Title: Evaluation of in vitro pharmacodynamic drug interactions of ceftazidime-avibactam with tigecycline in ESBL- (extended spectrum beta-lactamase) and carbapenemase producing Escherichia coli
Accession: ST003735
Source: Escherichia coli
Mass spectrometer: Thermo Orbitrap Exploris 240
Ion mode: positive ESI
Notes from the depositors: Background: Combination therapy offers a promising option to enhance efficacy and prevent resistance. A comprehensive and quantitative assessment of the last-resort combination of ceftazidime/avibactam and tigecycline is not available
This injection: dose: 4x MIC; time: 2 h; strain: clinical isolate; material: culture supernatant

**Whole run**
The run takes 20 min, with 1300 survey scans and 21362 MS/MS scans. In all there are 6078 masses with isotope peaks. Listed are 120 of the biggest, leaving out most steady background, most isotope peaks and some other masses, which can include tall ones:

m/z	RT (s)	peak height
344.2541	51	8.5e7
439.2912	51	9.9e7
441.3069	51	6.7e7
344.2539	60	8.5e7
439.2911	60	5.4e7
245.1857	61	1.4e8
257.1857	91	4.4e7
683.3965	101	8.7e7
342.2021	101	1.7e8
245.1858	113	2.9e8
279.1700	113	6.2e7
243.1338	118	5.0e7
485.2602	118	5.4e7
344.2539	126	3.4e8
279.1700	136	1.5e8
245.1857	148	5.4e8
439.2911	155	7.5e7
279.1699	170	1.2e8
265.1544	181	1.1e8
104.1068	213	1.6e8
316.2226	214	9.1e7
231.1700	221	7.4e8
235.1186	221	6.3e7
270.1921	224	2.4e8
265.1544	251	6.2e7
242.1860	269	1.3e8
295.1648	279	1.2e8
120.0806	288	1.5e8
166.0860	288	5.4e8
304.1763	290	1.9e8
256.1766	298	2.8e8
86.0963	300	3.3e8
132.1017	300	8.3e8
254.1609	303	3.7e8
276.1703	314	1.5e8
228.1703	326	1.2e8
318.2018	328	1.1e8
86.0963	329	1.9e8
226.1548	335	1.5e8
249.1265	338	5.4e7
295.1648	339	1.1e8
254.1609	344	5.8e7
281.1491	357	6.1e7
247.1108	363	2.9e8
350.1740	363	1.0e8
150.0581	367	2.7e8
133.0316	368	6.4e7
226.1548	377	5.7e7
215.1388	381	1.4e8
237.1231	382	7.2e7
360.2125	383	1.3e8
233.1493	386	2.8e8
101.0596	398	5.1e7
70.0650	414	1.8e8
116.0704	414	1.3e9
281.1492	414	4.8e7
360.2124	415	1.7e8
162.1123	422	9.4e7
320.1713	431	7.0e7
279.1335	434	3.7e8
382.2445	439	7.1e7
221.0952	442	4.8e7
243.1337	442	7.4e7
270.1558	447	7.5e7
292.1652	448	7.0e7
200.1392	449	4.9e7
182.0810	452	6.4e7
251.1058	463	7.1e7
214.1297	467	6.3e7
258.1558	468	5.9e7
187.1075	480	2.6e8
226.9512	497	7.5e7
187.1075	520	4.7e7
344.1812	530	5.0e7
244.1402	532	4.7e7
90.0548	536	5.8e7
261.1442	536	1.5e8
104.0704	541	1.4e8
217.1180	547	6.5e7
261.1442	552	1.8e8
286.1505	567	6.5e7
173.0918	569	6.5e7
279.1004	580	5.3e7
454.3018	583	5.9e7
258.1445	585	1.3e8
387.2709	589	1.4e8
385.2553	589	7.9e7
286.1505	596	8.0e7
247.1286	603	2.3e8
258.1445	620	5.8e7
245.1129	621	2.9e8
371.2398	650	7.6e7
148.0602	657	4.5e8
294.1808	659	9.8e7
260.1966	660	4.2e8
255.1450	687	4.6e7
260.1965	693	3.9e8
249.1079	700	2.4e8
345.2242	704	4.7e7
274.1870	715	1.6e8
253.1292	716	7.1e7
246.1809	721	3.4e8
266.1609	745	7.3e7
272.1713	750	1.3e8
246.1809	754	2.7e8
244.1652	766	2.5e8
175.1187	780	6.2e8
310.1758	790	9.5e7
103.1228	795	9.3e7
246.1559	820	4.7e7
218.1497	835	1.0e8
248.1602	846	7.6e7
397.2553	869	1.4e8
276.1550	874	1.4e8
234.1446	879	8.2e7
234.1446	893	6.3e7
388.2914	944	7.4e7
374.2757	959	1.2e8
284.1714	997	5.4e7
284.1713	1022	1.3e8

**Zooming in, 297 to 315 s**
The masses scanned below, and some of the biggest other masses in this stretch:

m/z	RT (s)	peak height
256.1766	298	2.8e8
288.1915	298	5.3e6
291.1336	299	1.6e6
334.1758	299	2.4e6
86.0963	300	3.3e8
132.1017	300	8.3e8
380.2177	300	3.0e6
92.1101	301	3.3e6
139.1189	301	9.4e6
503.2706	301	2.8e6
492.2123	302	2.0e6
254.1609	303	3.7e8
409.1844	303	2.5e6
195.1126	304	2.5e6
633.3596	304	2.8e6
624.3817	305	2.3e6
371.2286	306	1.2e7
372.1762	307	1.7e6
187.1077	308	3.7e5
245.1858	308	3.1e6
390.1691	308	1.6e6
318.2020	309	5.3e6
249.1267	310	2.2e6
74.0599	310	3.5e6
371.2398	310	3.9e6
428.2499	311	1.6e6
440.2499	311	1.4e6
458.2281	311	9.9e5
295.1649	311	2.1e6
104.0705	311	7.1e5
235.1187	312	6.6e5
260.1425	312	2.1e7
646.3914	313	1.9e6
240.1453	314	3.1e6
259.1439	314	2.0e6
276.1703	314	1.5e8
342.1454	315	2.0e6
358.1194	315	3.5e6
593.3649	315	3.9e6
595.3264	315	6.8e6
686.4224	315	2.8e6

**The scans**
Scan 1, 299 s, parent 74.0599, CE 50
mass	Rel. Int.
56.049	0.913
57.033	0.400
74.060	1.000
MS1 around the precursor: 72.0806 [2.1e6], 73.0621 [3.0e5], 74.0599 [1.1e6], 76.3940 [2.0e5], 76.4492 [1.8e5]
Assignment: Ion C3H8NO+, likely [M+H]+ of C3H7NO; structure open.
Candidates for C3H7NO [M+H]+, with the chance of each: Propanamide, CCC(N)=O (0.35); 2-aminoprop-2-en-1-ol, C=C(N)CO (0.11); Aminoacetone, CC(=O)CN (0.09); N-Methylacetamide, CNC(C)=O (0.08); not listed (0.37)
Assigned peaks: m/z 56.049 C3H6N+; m/z 57.033 C3H5O+; m/z 74.060 C3H8NO+ (precursor)

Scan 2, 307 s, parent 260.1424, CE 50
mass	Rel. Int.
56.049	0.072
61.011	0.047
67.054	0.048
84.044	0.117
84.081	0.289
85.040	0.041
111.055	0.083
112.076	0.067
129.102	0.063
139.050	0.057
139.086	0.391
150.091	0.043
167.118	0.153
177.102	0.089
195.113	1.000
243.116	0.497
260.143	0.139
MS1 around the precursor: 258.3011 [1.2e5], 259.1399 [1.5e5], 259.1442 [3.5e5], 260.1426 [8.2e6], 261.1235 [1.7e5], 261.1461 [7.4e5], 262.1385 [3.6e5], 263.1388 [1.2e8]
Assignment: Ion C11H22N3O2S+, likely [M+H]+ of C11H21N3O2S; structure open.
Assigned peaks: m/z 56.049 C3H6N+; m/z 61.011 C2H5S+; m/z 67.054 C5H7+; m/z 84.044 C4H6NO+; m/z 84.081 C5H10N+; m/z 85.040 C3H5N2O+; m/z 111.055 C5H7N2O+; m/z 112.076 C6H10NO+; m/z 129.102 C6H13N2O+; m/z 139.050 C6H7N2O2+; m/z 139.086 C7H11N2O+; m/z 150.091 C9H12NO+; m/z 167.118 C9H15N2O+; m/z 177.102 C10H13N2O+; m/z 195.113 C10H15N2O2+; m/z 243.116 C11H19N2O2S+; m/z 260.143 C11H22N3O2S+ (precursor)

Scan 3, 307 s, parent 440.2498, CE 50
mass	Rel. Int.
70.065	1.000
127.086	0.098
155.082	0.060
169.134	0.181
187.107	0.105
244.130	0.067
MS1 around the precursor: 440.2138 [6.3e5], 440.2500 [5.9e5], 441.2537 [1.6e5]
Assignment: Ion C20H34N5O6+, likely [M+H]+ of C20H33N5O6; structure open. Class: Polypeptides.
Candidates for C20H33N5O6 [M+H]+, with the chance of each: CC(NC(=O)C1CCCN1C(=O)CNC(=O)C(NC(=O)C1CCCN1)C(C)C)C(=O)O (in silico) (0.17); CC(NC(=O)C1CCCN1C(=O)CNC(=O)C1CCCN1C(=O)C(N)C(C)C)C(=O)O (in silico) (0.03); not listed (0.80)
Assigned peaks: m/z 70.065 C4H8N+; m/z 127.086 C6H11N2O+; m/z 155.082 C7H11N2O2+; m/z 169.134 C9H17N2O+; m/z 187.107 C8H15N2O3+

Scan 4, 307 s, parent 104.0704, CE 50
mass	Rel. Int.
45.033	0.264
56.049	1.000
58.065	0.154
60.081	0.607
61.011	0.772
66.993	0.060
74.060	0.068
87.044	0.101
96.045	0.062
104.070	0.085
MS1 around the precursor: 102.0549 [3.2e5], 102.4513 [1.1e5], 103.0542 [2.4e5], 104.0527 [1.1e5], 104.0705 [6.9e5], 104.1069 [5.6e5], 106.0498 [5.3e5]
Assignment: Ion C4H10NO2+, likely [M+H]+ of C4H9NO2; structure open.
Assigned peaks: m/z 45.033 C2H5O+; m/z 56.049 C3H6N+; m/z 58.065 C3H8N+; m/z 60.081 C3H10N+; m/z 74.060 C3H8NO+; m/z 87.044 C4H7O2+; m/z 104.070 C4H10NO2+ (precursor)

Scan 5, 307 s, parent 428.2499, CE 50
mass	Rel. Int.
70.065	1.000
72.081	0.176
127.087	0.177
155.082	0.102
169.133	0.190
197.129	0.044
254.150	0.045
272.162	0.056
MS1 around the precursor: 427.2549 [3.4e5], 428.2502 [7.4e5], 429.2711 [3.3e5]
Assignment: Ion C19H34N5O6+, likely [M+H]+ of C19H33N5O6; structure open. Class: Polypeptides.
Candidates for C19H33N5O6 [M+H]+, with the chance of each: CC(C)C(N)C(=O)NCC(=O)N1CCCC1C(=O)NC(C(=O)NCC(=O)O)C(C)C (in silico) (0.15); CC(C)C(N)C(=O)N1CCCC1C(=O)NCC(=O)NC(C(=O)NCC(=O)O)C(C)C (0.10); not listed (0.75)
Assigned peaks: m/z 70.065 C4H8N+; m/z 72.081 C4H10N+; m/z 127.087 C6H11N2O+; m/z 155.082 C7H11N2O2+; m/z 169.133 C9H17N2O+; m/z 197.129 C10H17N2O2+; m/z 254.150 C12H20N3O3+

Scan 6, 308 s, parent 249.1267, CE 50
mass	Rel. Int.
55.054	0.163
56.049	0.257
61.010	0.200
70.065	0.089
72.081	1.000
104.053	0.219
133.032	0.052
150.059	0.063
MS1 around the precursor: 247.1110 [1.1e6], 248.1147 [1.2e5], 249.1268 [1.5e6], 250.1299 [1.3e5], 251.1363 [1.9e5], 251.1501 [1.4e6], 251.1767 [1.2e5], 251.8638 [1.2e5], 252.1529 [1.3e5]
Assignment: Level 3: C10H20N2O3S | [M+H]+ | CSCCC(NC(=O)C(N)C(C)C)C(=O)O or isomer. (Carboxylic acids and derivatives).
Assigned peaks: m/z 55.054 C4H7+; m/z 56.049 C3H6N+; m/z 70.065 C4H8N+; m/z 72.081 C4H10N+; m/z 104.053 C4H10NS+; m/z 133.032 C5H9O2S+; m/z 150.059 C5H12NO2S+

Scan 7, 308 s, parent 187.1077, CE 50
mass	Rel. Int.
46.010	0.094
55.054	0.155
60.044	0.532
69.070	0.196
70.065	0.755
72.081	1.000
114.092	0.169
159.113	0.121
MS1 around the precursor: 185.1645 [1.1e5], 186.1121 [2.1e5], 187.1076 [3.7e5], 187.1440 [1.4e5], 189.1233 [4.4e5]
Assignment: The ion is C8H15N2O3+. Class: Carboxylic acids and derivatives.
Candidates for C8H14N2O3 [M+H]+, with the chance of each: 3-(hydroxymethyl)-6-propan-2-ylpiperazine-2,5-dione, CC(C)C1NC(=O)C(CO)NC1=O (0.33); not listed (0.67)
Assigned peaks: m/z 55.054 C4H7+; m/z 60.044 C2H6NO+; m/z 69.070 C5H9+; m/z 70.065 C4H8N+; m/z 72.081 C4H10N+; m/z 114.092 C6H12NO+; m/z 159.113 C7H15N2O2+

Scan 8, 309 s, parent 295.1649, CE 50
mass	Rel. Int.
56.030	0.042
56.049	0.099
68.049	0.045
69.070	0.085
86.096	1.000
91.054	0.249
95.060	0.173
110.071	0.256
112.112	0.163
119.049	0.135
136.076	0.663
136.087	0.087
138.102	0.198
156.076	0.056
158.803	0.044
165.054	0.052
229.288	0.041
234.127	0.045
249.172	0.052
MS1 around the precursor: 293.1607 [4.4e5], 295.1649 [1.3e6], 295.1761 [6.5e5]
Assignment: [M+H]+ of C15H22N2O4: H-Leu-Tyr-OH, CC(C)CC(N)C(=O)NC(Cc1ccc(O)cc1)C(=O)O, or an isomer much like it. Class: Carboxylic acids and derivatives.
Candidates for C15H22N2O4 [M+H]+, with the chance of each: H-Leu-Tyr-OH, CC(C)CC(N)C(=O)NC(Cc1ccc(O)cc1)C(=O)O (0.29); Ile-Tyr, CCC(C)C(N)C(=O)NC(Cc1ccc(O)cc1)C(=O)O (0.14); not listed (0.57)
Assigned peaks: m/z 56.049 C3H6N+; m/z 68.049 C4H6N+; m/z 69.070 C5H9+; m/z 86.096 C5H12N+; m/z 91.054 C7H7+; m/z 95.060 C5H7N2+; m/z 112.112 C7H14N+; m/z 119.049 C8H7O+; m/z 136.076 C8H10NO+; m/z 165.054 C9H9O3+

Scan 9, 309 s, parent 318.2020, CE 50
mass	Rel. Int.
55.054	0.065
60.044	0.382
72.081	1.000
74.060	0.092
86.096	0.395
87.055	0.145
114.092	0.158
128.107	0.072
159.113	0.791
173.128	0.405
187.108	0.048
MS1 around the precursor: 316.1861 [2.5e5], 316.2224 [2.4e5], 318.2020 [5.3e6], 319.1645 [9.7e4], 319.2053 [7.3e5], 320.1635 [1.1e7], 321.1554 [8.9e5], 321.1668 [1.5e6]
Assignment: Ion C14H28N3O5+, likely [M+H]+ of C14H27N3O5; structure open. Class: Carboxylic acids and derivatives.
Candidates for C14H27N3O5 [M+H]+, with the chance of each: Ser-Val-Leu, CC(C)CC(NC(=O)C(NC(=O)C(N)CO)C(C)C)C(=O)O (0.12); Ser-Leu-Val, CC(C)CC(NC(=O)C(N)CO)C(=O)NC(C(=O)O)C(C)C (0.06); Ser-Val-Ile, CCC(C)C(NC(=O)C(NC(=O)C(N)CO)C(C)C)C(=O)O (0.04); not listed (0.78)
Assigned peaks: m/z 55.054 C4H7+; m/z 60.044 C2H6NO+; m/z 72.081 C4H10N+; m/z 74.060 C3H8NO+; m/z 86.096 C5H12N+; m/z 87.055 C3H7N2O+; m/z 114.092 C6H12NO+; m/z 128.107 C7H14NO+; m/z 159.113 C7H15N2O2+; m/z 173.128 C8H17N2O2+; m/z 187.108 C8H15N2O3+

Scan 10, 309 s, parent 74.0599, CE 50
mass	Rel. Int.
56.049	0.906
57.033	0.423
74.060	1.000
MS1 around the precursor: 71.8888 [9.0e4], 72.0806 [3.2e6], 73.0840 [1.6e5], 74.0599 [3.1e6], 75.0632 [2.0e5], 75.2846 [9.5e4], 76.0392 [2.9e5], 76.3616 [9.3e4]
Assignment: Ion C3H8NO+, likely [M+H]+ of C3H7NO; structure open.
Candidates for C3H7NO [M+H]+, with the chance of each: Aminoacetone, CC(=O)CN (0.32); not listed (0.68)
Assigned peaks: m/z 56.049 C3H6N+; m/z 57.033 C3H5O+; m/z 74.060 C3H8NO+ (precursor)

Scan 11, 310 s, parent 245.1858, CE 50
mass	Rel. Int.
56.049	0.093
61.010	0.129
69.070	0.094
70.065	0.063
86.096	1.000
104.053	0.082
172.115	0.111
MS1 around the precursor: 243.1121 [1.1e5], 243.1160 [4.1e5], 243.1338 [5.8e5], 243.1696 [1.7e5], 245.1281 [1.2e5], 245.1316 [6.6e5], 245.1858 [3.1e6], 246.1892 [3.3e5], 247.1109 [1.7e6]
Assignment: Ion C12H25N2O3+, likely [M+H]+ of C12H24N2O3; structure open. Class: Carboxylic acids and derivatives.
Assigned peaks: m/z 56.049 C3H6N+; m/z 69.070 C5H9+; m/z 70.065 C4H8N+; m/z 86.096 C5H12N+

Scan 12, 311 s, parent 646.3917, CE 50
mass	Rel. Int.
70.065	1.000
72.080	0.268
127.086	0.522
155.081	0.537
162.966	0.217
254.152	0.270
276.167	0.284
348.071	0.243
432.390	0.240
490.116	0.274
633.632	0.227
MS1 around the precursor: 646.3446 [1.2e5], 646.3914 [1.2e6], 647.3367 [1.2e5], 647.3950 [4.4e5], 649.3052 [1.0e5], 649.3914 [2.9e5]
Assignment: Ion C32H52N7O7+, likely [M+H]+ of C32H51N7O7; structure open.
Assigned peaks: m/z 70.065 C4H8N+; m/z 72.080 C4H10N+; m/z 127.086 C6H11N2O+; m/z 155.081 C7H11N2O2+; m/z 254.152 C15H18N4+•; m/z 276.167 C10H22N5O4+

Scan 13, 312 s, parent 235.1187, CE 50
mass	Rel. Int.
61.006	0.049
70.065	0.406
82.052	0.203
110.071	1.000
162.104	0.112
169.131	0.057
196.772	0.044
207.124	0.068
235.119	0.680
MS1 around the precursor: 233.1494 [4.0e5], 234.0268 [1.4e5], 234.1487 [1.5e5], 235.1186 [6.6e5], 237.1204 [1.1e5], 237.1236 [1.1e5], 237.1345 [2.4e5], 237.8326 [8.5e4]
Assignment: C11H14N4O2, seen as [M+H]+. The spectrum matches Cyclo(his-pro), O=C1NC(Cc2cnc[nH]2)C(=O)N2CCCC12 (MSI level 2). No standard was run, so an isomer is possible. Belongs to Organic acids and derivatives > Carboxylic acids and derivatives.
Assigned peaks: m/z 70.065 C4H8N+; m/z 110.071 C5H8N3+; m/z 207.124 C10H15N4O+; m/z 235.119 C11H15N4O2+ (precursor)

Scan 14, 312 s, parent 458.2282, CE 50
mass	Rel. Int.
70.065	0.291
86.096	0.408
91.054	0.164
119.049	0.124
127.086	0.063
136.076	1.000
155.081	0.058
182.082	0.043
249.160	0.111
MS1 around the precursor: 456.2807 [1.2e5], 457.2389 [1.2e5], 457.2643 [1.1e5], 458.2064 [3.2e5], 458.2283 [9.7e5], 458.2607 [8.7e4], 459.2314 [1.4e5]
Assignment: Ion C24H32N3O6+, likely [M+H]+ of C24H31N3O6; structure open.
Candidates for C24H31N3O6 [M+H]+, with the chance of each: Tyr-Tyr-Leu, CC(C)CC(NC(=O)C(Cc1ccc(O)cc1)NC(=O)C(N)Cc1ccc(O)cc1)C(=O)O (0.06); Tyr-Leu-Tyr, CC(C)CC(NC(=O)C(N)Cc1ccc(O)cc1)C(=O)NC(Cc1ccc(O)cc1)C(=O)O (0.04); Tyr-Tyr-Ile, CCC(C)C(NC(=O)C(Cc1ccc(O)cc1)NC(=O)C(N)Cc1ccc(O)cc1)C(=O)O (0.03); not listed (0.87)
Assigned peaks: m/z 70.065 C4H8N+; m/z 86.096 C5H12N+; m/z 91.054 C7H7+; m/z 119.049 C8H7O+; m/z 127.086 C6H11N2O+; m/z 136.076 C8H10NO+; m/z 155.081 C7H11N2O2+; m/z 249.160 C14H21N2O2+

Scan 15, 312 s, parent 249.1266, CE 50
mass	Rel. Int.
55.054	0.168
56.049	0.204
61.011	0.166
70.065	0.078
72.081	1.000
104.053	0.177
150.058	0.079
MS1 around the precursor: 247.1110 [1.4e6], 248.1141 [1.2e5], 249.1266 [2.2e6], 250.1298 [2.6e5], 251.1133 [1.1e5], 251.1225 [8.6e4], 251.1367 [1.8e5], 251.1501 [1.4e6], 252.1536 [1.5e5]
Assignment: Level 3: C10H20N2O3S | [M+H]+ | CSCCC(NC(=O)C(N)C(C)C)C(=O)O or isomer. Belongs to Carboxylic acids and derivatives.
Assigned peaks: m/z 55.054 C4H7+; m/z 56.049 C3H6N+; m/z 70.065 C4H8N+; m/z 72.081 C4H10N+; m/z 104.053 C4H10NS+; m/z 150.058 C5H12NO2S+

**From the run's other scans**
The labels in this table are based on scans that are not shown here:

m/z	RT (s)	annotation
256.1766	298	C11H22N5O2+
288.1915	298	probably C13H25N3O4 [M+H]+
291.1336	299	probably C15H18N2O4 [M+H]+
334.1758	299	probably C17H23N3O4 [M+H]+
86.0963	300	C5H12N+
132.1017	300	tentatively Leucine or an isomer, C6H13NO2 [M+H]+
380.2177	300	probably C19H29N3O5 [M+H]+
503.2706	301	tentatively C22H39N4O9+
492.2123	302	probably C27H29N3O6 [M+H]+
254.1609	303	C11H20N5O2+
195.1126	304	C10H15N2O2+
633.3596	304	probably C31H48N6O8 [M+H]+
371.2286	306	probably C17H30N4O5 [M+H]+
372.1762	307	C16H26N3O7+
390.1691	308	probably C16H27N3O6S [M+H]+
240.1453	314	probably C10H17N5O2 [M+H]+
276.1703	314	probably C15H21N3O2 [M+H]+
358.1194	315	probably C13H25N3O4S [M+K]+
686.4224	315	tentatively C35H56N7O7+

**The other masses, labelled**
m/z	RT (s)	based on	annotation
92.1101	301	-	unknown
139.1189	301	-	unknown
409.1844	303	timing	probably [M+K]+ of the molecule that gives 371.2286 (C17H30N4O5)
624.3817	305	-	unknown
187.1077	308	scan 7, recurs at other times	C8H15N2O3+ (perhaps background, or a peak's tail)
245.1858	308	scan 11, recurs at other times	probably C12H24N2O3 [M+H]+ (perhaps background, or a peak's tail)
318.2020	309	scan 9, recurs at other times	probably C14H27N3O5 [M+H]+ (perhaps background, or a peak's tail)
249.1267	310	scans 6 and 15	tentatively CSCCC(NC(=O)C(N)C(C)C)C(=O)O or an isomer, C10H20N2O3S [M+H]+
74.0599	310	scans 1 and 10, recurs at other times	probably C3H7NO [M+H]+ (perhaps background, or a peak's tail)
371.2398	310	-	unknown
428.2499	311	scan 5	probably C19H33N5O6 [M+H]+
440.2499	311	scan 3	probably C20H33N5O6 [M+H]+
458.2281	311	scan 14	probably C24H31N3O6 [M+H]+
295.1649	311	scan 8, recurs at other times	H-Leu-Tyr-OH or an isomer, C15H22N2O4 [M+H]+ (perhaps background, or a peak's tail)
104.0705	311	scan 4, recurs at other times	probably C4H9NO2 [M+H]+ (perhaps background, or a peak's tail)
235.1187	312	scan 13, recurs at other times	putatively Cyclo(his-pro), C11H14N4O2 [M+H]+ (perhaps background, or a peak's tail)
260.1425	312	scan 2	probably C11H21N3O2S [M+H]+
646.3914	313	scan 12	probably C32H51N7O7 [M+H]+
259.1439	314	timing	probably [M+H-NH3]+ of the molecule that gives 276.1703 (C15H21N3O2)
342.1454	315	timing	probably [M+Na]+ of the molecule that gives 358.1194 (C13H25N3O4S)
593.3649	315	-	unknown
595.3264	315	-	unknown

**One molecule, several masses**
- At 306 s, 2 masses probably come from one molecule, C17H30N4O5: 371.2286 [M+H]+ and 409.1844 [M+K]+.
- At 314 s, 2 masses probably come from one molecule, C15H21N3O2: 276.1703 [M+H]+ and 259.1439 [M+H-NH3]+.
- At 315 s, 2 masses probably come from one molecule, C13H25N3O4S: 358.1194 [M+K]+ and 342.1454 [M+Na]+.